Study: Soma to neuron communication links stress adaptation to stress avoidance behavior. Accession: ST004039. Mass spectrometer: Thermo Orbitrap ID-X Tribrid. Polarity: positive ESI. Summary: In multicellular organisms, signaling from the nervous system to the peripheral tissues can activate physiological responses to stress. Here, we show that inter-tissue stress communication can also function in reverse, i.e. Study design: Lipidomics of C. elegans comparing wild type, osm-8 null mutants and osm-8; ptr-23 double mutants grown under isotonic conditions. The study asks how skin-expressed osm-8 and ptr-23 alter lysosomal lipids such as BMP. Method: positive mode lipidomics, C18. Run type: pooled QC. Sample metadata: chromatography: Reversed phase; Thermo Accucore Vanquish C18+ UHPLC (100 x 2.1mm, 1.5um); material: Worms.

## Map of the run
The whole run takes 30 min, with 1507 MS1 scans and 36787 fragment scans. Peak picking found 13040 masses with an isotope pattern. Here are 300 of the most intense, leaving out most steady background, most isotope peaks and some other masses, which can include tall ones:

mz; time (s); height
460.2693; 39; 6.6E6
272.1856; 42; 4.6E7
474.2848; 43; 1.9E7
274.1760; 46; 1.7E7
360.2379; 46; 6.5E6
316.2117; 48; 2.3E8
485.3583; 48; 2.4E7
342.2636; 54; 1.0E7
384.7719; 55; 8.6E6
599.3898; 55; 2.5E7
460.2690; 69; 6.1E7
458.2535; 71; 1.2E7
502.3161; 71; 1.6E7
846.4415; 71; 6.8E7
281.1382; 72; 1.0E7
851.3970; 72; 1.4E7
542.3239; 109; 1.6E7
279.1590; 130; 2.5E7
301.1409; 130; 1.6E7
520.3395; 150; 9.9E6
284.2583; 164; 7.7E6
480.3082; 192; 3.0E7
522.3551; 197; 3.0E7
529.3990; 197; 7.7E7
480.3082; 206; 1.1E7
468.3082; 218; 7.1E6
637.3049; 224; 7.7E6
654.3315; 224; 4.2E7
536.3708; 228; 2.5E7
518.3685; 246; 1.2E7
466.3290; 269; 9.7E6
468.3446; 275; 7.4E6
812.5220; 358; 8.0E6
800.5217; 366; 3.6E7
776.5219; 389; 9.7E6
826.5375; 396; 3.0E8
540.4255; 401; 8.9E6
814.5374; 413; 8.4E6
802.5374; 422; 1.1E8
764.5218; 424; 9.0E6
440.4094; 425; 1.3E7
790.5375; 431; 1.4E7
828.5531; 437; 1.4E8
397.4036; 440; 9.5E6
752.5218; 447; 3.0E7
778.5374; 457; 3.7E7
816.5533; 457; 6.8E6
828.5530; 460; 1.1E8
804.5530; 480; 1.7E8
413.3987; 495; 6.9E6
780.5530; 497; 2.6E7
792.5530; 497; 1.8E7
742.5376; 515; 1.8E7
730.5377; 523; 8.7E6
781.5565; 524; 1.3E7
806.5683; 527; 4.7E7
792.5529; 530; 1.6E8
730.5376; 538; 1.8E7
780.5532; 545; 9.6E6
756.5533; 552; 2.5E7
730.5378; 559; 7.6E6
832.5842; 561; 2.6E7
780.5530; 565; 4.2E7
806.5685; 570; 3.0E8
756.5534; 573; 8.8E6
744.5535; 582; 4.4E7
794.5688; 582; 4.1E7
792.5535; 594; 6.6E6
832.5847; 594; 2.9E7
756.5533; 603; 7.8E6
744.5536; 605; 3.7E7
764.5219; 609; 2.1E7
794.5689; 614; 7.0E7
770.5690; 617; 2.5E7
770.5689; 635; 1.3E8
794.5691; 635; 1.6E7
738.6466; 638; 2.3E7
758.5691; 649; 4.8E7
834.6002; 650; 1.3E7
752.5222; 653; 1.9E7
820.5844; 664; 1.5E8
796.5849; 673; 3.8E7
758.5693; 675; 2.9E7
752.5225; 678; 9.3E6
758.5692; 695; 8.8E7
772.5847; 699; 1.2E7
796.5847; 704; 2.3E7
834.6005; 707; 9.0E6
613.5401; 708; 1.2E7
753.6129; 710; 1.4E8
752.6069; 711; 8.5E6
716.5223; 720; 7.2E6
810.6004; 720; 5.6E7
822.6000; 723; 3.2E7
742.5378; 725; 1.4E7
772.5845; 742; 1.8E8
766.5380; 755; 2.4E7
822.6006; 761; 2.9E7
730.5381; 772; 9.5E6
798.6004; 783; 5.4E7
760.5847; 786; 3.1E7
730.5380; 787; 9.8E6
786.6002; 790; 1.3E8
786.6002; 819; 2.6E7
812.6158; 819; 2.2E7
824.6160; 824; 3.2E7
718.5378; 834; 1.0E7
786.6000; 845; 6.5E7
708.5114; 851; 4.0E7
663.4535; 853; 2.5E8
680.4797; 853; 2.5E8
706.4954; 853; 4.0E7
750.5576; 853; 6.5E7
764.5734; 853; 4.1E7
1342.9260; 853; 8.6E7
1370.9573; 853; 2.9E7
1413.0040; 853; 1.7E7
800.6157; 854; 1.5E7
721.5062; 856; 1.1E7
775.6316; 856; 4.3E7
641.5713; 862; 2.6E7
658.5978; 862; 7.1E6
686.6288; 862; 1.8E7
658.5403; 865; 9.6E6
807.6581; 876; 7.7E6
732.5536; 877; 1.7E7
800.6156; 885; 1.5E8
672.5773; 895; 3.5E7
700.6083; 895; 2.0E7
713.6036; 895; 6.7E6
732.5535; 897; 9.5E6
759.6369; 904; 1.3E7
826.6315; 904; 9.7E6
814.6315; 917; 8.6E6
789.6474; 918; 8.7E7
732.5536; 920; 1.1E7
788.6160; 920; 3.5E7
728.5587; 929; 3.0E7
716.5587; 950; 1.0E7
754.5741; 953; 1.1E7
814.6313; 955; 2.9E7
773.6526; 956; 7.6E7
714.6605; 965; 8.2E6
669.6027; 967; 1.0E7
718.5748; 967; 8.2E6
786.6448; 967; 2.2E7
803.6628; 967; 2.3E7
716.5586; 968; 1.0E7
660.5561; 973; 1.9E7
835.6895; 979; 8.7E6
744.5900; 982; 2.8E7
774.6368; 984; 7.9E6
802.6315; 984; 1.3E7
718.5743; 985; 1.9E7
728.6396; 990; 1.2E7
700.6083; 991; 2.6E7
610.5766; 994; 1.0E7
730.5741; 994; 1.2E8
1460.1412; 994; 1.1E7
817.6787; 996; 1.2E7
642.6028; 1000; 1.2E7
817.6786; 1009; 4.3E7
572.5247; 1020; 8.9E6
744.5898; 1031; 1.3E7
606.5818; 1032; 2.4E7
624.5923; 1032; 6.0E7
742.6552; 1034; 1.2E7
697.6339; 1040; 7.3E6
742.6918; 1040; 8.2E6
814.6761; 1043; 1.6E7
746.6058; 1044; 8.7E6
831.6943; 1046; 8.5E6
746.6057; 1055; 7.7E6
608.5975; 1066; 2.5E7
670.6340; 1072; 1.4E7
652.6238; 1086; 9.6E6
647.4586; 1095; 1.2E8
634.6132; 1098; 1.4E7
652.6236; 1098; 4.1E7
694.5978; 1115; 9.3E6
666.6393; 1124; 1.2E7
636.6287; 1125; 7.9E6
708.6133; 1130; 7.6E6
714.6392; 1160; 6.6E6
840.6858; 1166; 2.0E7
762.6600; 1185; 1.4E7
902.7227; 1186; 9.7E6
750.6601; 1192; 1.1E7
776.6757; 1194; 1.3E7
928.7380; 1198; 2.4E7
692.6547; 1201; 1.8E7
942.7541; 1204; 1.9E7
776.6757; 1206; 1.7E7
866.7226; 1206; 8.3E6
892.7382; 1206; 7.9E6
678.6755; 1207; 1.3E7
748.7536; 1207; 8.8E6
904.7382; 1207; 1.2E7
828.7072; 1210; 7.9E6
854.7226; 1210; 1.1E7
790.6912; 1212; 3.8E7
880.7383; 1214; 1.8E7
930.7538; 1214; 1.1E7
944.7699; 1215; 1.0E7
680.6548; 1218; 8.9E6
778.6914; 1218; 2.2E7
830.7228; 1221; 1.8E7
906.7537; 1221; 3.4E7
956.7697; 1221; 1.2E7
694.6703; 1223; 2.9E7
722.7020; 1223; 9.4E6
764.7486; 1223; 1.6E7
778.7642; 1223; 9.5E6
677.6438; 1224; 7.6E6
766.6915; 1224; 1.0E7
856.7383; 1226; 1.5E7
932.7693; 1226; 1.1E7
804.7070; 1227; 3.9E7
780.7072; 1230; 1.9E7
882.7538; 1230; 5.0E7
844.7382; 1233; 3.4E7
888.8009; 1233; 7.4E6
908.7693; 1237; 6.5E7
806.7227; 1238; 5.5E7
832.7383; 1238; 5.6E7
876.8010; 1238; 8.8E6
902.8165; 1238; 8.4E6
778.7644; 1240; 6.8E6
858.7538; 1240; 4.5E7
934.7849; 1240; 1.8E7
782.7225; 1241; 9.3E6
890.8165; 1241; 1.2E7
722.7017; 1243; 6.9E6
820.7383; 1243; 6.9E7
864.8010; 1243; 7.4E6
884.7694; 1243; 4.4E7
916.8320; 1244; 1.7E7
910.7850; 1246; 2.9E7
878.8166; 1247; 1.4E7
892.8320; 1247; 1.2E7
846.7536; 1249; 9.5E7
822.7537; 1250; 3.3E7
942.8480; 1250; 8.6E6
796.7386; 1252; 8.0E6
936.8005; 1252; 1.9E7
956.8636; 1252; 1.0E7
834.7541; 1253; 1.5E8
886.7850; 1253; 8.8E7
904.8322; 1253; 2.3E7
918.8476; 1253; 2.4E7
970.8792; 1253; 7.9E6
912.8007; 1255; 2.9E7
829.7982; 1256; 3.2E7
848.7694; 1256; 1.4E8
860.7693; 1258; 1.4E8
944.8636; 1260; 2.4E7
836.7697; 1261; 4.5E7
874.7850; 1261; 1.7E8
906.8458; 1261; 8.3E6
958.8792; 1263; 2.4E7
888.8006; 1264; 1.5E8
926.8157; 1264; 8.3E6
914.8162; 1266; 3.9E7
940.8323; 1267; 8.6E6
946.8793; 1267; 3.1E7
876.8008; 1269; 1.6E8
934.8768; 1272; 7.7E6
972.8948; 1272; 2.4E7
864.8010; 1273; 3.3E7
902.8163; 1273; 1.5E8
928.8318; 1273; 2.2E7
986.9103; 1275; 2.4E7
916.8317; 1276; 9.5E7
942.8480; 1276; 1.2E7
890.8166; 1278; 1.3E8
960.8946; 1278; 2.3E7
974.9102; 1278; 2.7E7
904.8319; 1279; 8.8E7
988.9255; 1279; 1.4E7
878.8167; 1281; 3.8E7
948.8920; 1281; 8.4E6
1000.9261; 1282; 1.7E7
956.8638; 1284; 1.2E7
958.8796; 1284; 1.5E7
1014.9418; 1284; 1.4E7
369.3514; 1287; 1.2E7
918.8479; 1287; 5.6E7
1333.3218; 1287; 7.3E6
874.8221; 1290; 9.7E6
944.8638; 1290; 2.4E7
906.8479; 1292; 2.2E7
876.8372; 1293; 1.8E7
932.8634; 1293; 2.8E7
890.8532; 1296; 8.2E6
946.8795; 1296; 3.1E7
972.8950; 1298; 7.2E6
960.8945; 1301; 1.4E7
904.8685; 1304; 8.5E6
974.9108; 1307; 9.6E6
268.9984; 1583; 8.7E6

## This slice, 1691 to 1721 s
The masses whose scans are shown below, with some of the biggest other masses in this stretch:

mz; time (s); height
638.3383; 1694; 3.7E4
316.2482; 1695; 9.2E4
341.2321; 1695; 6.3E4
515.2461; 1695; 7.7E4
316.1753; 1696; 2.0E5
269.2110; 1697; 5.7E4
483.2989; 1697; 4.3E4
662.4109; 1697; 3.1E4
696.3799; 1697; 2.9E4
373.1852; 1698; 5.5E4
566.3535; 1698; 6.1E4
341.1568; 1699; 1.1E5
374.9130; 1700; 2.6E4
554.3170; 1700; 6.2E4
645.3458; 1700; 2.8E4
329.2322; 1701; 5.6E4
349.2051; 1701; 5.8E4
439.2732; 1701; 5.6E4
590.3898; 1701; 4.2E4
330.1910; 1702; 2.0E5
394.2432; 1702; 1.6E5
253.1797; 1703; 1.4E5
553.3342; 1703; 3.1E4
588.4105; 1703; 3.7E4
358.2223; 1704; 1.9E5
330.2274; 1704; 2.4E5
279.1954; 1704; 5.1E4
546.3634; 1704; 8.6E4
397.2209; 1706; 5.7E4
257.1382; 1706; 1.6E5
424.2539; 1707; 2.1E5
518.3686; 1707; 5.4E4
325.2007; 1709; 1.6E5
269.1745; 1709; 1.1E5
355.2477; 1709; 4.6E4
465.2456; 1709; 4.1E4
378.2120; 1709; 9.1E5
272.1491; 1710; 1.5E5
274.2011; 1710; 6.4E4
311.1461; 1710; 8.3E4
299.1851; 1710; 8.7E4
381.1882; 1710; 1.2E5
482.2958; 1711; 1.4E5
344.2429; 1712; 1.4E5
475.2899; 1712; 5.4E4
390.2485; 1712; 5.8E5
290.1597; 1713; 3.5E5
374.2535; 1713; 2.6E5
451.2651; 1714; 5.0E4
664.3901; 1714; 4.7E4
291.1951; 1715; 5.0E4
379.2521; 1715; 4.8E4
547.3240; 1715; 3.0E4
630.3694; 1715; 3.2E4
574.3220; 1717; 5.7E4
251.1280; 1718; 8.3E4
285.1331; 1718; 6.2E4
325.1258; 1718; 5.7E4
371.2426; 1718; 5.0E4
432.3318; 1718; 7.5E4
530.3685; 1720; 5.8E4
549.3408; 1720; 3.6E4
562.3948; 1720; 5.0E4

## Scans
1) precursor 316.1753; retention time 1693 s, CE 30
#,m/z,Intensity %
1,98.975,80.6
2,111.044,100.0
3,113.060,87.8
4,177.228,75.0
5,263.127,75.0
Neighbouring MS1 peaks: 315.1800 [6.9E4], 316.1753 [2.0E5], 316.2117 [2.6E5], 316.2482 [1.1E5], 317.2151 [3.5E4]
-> Composition C15H26NO6+; not identified further. (p = 0.90)

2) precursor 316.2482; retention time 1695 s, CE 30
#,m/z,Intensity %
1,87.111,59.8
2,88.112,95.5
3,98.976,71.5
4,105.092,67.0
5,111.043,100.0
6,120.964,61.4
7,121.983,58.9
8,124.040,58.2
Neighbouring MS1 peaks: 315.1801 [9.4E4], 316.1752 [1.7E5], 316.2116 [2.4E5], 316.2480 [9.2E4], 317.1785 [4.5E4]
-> Composition C17H34NO4+; not identified further. (p = 0.99)

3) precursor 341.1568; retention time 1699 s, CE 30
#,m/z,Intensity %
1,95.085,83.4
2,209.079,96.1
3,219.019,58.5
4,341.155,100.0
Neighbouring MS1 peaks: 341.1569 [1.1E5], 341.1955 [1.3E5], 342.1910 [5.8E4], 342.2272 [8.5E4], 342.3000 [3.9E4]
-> Composition C15H26NaO7+; not identified further. This ion alone may not settle the call. (p = 0.90)

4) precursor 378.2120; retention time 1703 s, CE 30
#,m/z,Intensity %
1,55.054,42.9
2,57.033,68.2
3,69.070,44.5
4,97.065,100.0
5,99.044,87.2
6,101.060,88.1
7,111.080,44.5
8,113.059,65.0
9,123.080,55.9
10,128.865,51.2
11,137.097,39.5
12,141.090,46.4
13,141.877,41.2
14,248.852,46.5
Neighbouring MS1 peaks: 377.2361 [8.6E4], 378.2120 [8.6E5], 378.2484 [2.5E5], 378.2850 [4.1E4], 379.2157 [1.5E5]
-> Likely formula C17H28O8 ([M+NH4]+, ion C17H32NO8+). (p = 0.88).
Possible structures for C17H28O8 [M+NH4]+ (probability):
  C(OCC(COCC1CO1)(COCC1CO1)COCC1CO1)C1CO1 0.20
  CCC(=O)OCC(COC(=O)CC)(COC(=O)CC)COC(=O)CC 0.05
  something else 0.75

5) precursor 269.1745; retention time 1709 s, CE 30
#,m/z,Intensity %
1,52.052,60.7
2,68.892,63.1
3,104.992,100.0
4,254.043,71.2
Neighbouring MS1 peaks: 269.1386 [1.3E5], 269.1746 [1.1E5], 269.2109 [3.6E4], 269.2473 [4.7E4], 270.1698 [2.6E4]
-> Ion formula probably C15H25O4+. This ion alone may not settle the call. Some main peaks are unassigned, so the spectrum may be mixed. The spectrum may be mixed.

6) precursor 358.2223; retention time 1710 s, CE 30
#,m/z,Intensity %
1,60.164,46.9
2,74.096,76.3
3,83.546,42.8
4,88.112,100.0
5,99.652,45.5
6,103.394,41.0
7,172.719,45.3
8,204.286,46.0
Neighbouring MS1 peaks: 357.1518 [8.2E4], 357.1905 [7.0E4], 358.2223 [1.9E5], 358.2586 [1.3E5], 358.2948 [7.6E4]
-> Ion formula probably C18H32NO6+. This ion alone may not settle the call. Some main peaks are unassigned, so the spectrum may be mixed. The spectrum may be mixed.

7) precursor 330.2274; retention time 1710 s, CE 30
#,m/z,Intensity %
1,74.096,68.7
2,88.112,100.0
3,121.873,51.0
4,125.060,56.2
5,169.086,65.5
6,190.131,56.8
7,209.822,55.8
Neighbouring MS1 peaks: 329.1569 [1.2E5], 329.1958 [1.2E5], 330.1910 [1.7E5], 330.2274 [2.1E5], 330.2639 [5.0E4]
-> Peaks explained: 88.112 C5H14N+, 74.096 C4H12N+. Ion formula probably C17H32NO5+. (p = 0.84) The spectrum may be mixed.

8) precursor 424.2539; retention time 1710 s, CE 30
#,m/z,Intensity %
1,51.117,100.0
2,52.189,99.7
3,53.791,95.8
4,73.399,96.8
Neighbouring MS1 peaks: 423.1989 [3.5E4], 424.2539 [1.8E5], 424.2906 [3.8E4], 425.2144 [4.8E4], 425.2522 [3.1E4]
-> Ion formula probably C19H38NO9+. This ion alone may not settle the call. Some main peaks are unassigned, so the spectrum may be mixed.

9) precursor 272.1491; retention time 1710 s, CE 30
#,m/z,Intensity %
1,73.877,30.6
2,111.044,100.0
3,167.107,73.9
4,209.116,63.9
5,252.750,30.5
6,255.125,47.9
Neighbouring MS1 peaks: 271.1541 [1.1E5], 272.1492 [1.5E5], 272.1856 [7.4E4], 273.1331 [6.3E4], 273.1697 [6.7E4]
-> Ion formula probably C13H22NO5+. (p = 0.83)

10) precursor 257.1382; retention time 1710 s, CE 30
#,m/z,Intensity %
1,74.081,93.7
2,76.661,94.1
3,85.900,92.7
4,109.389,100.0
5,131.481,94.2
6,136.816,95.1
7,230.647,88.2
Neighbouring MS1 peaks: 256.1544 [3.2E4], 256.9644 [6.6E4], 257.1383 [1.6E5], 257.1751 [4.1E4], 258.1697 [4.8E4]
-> Ion formula probably C13H21O5+. This ion alone may not settle the call. Some main peaks are unassigned, so the spectrum may be mixed.

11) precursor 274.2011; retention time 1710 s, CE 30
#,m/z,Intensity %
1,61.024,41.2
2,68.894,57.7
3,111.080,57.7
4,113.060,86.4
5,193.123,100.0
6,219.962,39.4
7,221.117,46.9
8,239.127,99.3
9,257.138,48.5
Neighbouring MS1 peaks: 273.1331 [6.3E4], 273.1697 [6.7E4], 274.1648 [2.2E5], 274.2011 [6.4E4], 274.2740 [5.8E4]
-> Ion formula probably C14H28NO4+. A better scan would help confirm this. The spectrum may be mixed.

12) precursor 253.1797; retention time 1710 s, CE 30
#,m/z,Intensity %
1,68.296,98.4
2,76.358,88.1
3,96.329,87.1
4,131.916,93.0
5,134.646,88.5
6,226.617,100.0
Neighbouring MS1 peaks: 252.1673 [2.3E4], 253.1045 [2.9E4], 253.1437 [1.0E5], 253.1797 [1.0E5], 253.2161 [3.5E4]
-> Ion formula probably C15H25O3+. A better scan would help confirm this. Some main peaks are unassigned, so the spectrum may be mixed. The spectrum may be mixed.

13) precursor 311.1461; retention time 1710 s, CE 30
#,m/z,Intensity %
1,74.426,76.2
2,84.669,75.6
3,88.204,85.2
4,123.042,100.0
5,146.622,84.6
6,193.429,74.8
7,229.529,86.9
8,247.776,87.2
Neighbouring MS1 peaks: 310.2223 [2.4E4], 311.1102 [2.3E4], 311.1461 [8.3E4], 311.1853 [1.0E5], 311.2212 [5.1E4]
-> Ion formula probably C14H24NaO6+. This ion alone may not settle the call. Some main peaks are unassigned, so the spectrum may be mixed. The spectrum may be mixed.

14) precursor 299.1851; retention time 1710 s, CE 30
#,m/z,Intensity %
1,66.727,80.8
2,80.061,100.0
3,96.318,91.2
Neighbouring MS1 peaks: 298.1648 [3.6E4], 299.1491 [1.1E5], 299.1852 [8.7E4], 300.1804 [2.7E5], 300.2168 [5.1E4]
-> Ion formula probably C16H27O5+. This ion alone may not settle the call. Some main peaks are unassigned, so the spectrum may be mixed. The spectrum may be mixed.

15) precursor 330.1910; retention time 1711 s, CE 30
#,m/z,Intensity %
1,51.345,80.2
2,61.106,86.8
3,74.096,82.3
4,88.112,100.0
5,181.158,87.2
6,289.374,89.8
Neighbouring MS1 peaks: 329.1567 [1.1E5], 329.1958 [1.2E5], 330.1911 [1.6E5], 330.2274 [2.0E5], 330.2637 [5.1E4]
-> Ion formula probably C16H28NO6+. (p = 0.89) The spectrum may be mixed.
Possible structures for C16H27NO6 [M+H]+ (probability):
  Gabapentin enacarbil, CC(OC(=O)NCC1(CC(=O)O)CCCCC1)OC(=O)C(C)C 0.26
  something else 0.74

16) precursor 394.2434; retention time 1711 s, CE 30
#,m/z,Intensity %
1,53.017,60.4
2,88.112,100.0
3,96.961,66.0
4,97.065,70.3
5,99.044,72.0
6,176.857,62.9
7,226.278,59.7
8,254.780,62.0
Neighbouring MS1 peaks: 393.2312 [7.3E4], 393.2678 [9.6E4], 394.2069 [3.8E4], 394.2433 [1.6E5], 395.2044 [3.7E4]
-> Ion formula probably C18H36NO8+. This ion alone may not settle the call. Some main peaks are unassigned, so the spectrum may be mixed.

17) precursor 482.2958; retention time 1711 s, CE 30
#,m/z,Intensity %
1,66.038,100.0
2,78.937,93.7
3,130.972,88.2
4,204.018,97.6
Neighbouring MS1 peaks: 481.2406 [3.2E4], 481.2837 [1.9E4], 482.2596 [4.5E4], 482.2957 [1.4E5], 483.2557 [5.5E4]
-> Ion formula probably C22H44NO10+. This ion alone may not settle the call. Some main peaks are unassigned, so the spectrum may be mixed.

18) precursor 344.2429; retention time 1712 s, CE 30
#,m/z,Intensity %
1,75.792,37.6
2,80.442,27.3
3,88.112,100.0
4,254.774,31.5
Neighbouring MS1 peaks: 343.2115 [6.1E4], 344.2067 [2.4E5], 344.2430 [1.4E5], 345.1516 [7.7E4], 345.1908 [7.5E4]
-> Ion formula probably C18H34NO5+. A better scan would help confirm this. (p = 0.83) The spectrum may be mixed.

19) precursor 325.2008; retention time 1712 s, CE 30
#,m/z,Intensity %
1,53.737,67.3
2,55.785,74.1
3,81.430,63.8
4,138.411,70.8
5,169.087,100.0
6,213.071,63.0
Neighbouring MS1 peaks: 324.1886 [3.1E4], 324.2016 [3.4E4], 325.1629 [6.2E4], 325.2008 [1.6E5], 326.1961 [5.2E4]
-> Ion formula probably C18H29O5+. A better scan would help confirm this. Some main peaks are unassigned, so the spectrum may be mixed.

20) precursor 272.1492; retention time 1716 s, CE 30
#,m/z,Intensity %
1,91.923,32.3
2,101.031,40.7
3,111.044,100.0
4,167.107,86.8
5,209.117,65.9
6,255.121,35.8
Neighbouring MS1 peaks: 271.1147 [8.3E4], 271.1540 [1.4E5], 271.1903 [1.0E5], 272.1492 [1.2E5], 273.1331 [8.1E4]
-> Neutral losses: NH3 to 255.121. Fragment formulas: 255.121 C13H19O5+, 209.117 C12H17O3+, 167.107 C10H15O2+, 111.044 C6H7O2+. Ion formula probably C13H22NO5+. (p = 0.83)

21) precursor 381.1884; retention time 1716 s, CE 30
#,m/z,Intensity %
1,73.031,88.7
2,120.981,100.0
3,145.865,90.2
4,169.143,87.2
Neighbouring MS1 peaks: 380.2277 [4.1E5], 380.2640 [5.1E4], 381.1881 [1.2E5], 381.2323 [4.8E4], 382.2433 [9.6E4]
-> Ion formula probably C18H30NaO7+. This ion alone may not settle the call. Some main peaks are unassigned, so the spectrum may be mixed.

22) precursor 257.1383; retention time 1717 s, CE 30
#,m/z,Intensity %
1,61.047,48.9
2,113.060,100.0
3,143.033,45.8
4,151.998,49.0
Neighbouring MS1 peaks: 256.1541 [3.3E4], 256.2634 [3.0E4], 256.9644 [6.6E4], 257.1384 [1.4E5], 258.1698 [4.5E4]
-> Composition C13H21O5+; not identified further. This ion alone may not settle the call. (p = 0.97)

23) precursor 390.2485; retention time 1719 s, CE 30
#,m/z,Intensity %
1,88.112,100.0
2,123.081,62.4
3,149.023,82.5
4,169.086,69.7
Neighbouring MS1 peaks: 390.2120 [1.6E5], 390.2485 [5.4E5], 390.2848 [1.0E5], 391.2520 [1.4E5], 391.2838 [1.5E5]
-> Ion formula probably C19H36NO7+. A better scan would help confirm this. (p = 0.87)

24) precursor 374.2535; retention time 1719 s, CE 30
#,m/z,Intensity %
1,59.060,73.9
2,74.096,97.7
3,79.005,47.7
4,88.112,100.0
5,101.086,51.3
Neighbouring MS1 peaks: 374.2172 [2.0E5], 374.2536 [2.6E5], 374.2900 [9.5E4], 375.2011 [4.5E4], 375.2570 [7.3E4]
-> Ion formula probably C19H36NO6+. A better scan would help confirm this. (p = 0.88) The spectrum may be mixed.

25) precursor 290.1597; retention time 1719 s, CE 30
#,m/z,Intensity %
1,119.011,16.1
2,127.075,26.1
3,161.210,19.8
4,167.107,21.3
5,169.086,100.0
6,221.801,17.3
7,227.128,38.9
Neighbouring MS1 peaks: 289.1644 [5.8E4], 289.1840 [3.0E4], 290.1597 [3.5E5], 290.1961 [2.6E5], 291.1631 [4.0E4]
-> Fragment formulas: 227.128 C12H19O4+, 169.086 C9H13O3+, 167.107 C10H15O2+, 127.075 C7H11O2+. Likely formula C13H20O6 ([M+NH4]+, ion C13H24NO6+). (p = 0.82)

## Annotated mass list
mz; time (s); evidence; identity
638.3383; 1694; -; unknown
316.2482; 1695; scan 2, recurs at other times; C17H34NO4+ (perhaps background, or a peak's tail)
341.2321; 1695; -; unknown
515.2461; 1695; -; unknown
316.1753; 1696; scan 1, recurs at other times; C15H26NO6+ (perhaps background, or a peak's tail)
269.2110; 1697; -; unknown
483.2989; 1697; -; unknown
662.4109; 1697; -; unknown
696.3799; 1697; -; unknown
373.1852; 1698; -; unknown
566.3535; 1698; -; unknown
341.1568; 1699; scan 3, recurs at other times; probably C15H26NaO7+ (perhaps background, or a peak's tail)
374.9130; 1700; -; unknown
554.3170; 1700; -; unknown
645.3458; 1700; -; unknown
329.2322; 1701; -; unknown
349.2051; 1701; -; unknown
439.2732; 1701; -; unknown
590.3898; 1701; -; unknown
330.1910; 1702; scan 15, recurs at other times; tentatively C16H28NO6+ (the spectrum may be mixed) (perhaps background, or a peak's tail)
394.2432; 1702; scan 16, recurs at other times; tentatively C18H36NO8+ (the spectrum may be mixed) (perhaps background, or a peak's tail)
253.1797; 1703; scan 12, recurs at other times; tentatively C15H25O3+ (the spectrum may be mixed) (perhaps background, or a peak's tail)
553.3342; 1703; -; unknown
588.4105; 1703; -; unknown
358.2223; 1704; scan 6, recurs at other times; tentatively C18H32NO6+ (the spectrum may be mixed) (perhaps background, or a peak's tail)
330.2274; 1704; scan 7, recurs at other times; tentatively C17H32NO5+ (the spectrum may be mixed) (perhaps background, or a peak's tail)
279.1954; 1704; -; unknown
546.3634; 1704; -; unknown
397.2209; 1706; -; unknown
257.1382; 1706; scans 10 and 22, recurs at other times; tentatively C13H21O5+ (the spectrum may be mixed) (perhaps background, or a peak's tail)
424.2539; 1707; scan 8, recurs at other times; tentatively C19H38NO9+ (the spectrum may be mixed) (perhaps background, or a peak's tail)
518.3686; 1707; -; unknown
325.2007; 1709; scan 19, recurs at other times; tentatively C18H29O5+ (the spectrum may be mixed) (perhaps background, or a peak's tail)
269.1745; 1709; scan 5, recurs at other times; tentatively C15H25O4+ (the spectrum may be mixed) (perhaps background, or a peak's tail)
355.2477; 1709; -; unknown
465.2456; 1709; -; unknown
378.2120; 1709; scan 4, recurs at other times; probably C17H28O8 [M+NH4]+ (perhaps background, or a peak's tail)
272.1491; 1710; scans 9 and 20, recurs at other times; tentatively C13H22NO5+ (perhaps background, or a peak's tail)
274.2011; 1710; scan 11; tentatively C14H28NO4+ (the spectrum may be mixed)
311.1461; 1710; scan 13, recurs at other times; tentatively C14H24NaO6+ (the spectrum may be mixed) (perhaps background, or a peak's tail)
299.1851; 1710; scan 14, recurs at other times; tentatively C16H27O5+ (the spectrum may be mixed) (perhaps background, or a peak's tail)
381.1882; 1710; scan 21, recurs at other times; tentatively C18H30NaO7+ (the spectrum may be mixed) (perhaps background, or a peak's tail)
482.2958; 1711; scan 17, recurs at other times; tentatively C22H44NO10+ (the spectrum may be mixed) (perhaps background, or a peak's tail)
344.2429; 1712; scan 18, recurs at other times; tentatively C18H34NO5+ (the spectrum may be mixed) (perhaps background, or a peak's tail)
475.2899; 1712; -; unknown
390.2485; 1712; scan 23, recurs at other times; tentatively C19H36NO7+ (perhaps background, or a peak's tail)
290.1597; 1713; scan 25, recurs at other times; probably C13H20O6 [M+NH4]+ (perhaps background, or a peak's tail)
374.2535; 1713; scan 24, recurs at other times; tentatively C19H36NO6+ (the spectrum may be mixed) (perhaps background, or a peak's tail)
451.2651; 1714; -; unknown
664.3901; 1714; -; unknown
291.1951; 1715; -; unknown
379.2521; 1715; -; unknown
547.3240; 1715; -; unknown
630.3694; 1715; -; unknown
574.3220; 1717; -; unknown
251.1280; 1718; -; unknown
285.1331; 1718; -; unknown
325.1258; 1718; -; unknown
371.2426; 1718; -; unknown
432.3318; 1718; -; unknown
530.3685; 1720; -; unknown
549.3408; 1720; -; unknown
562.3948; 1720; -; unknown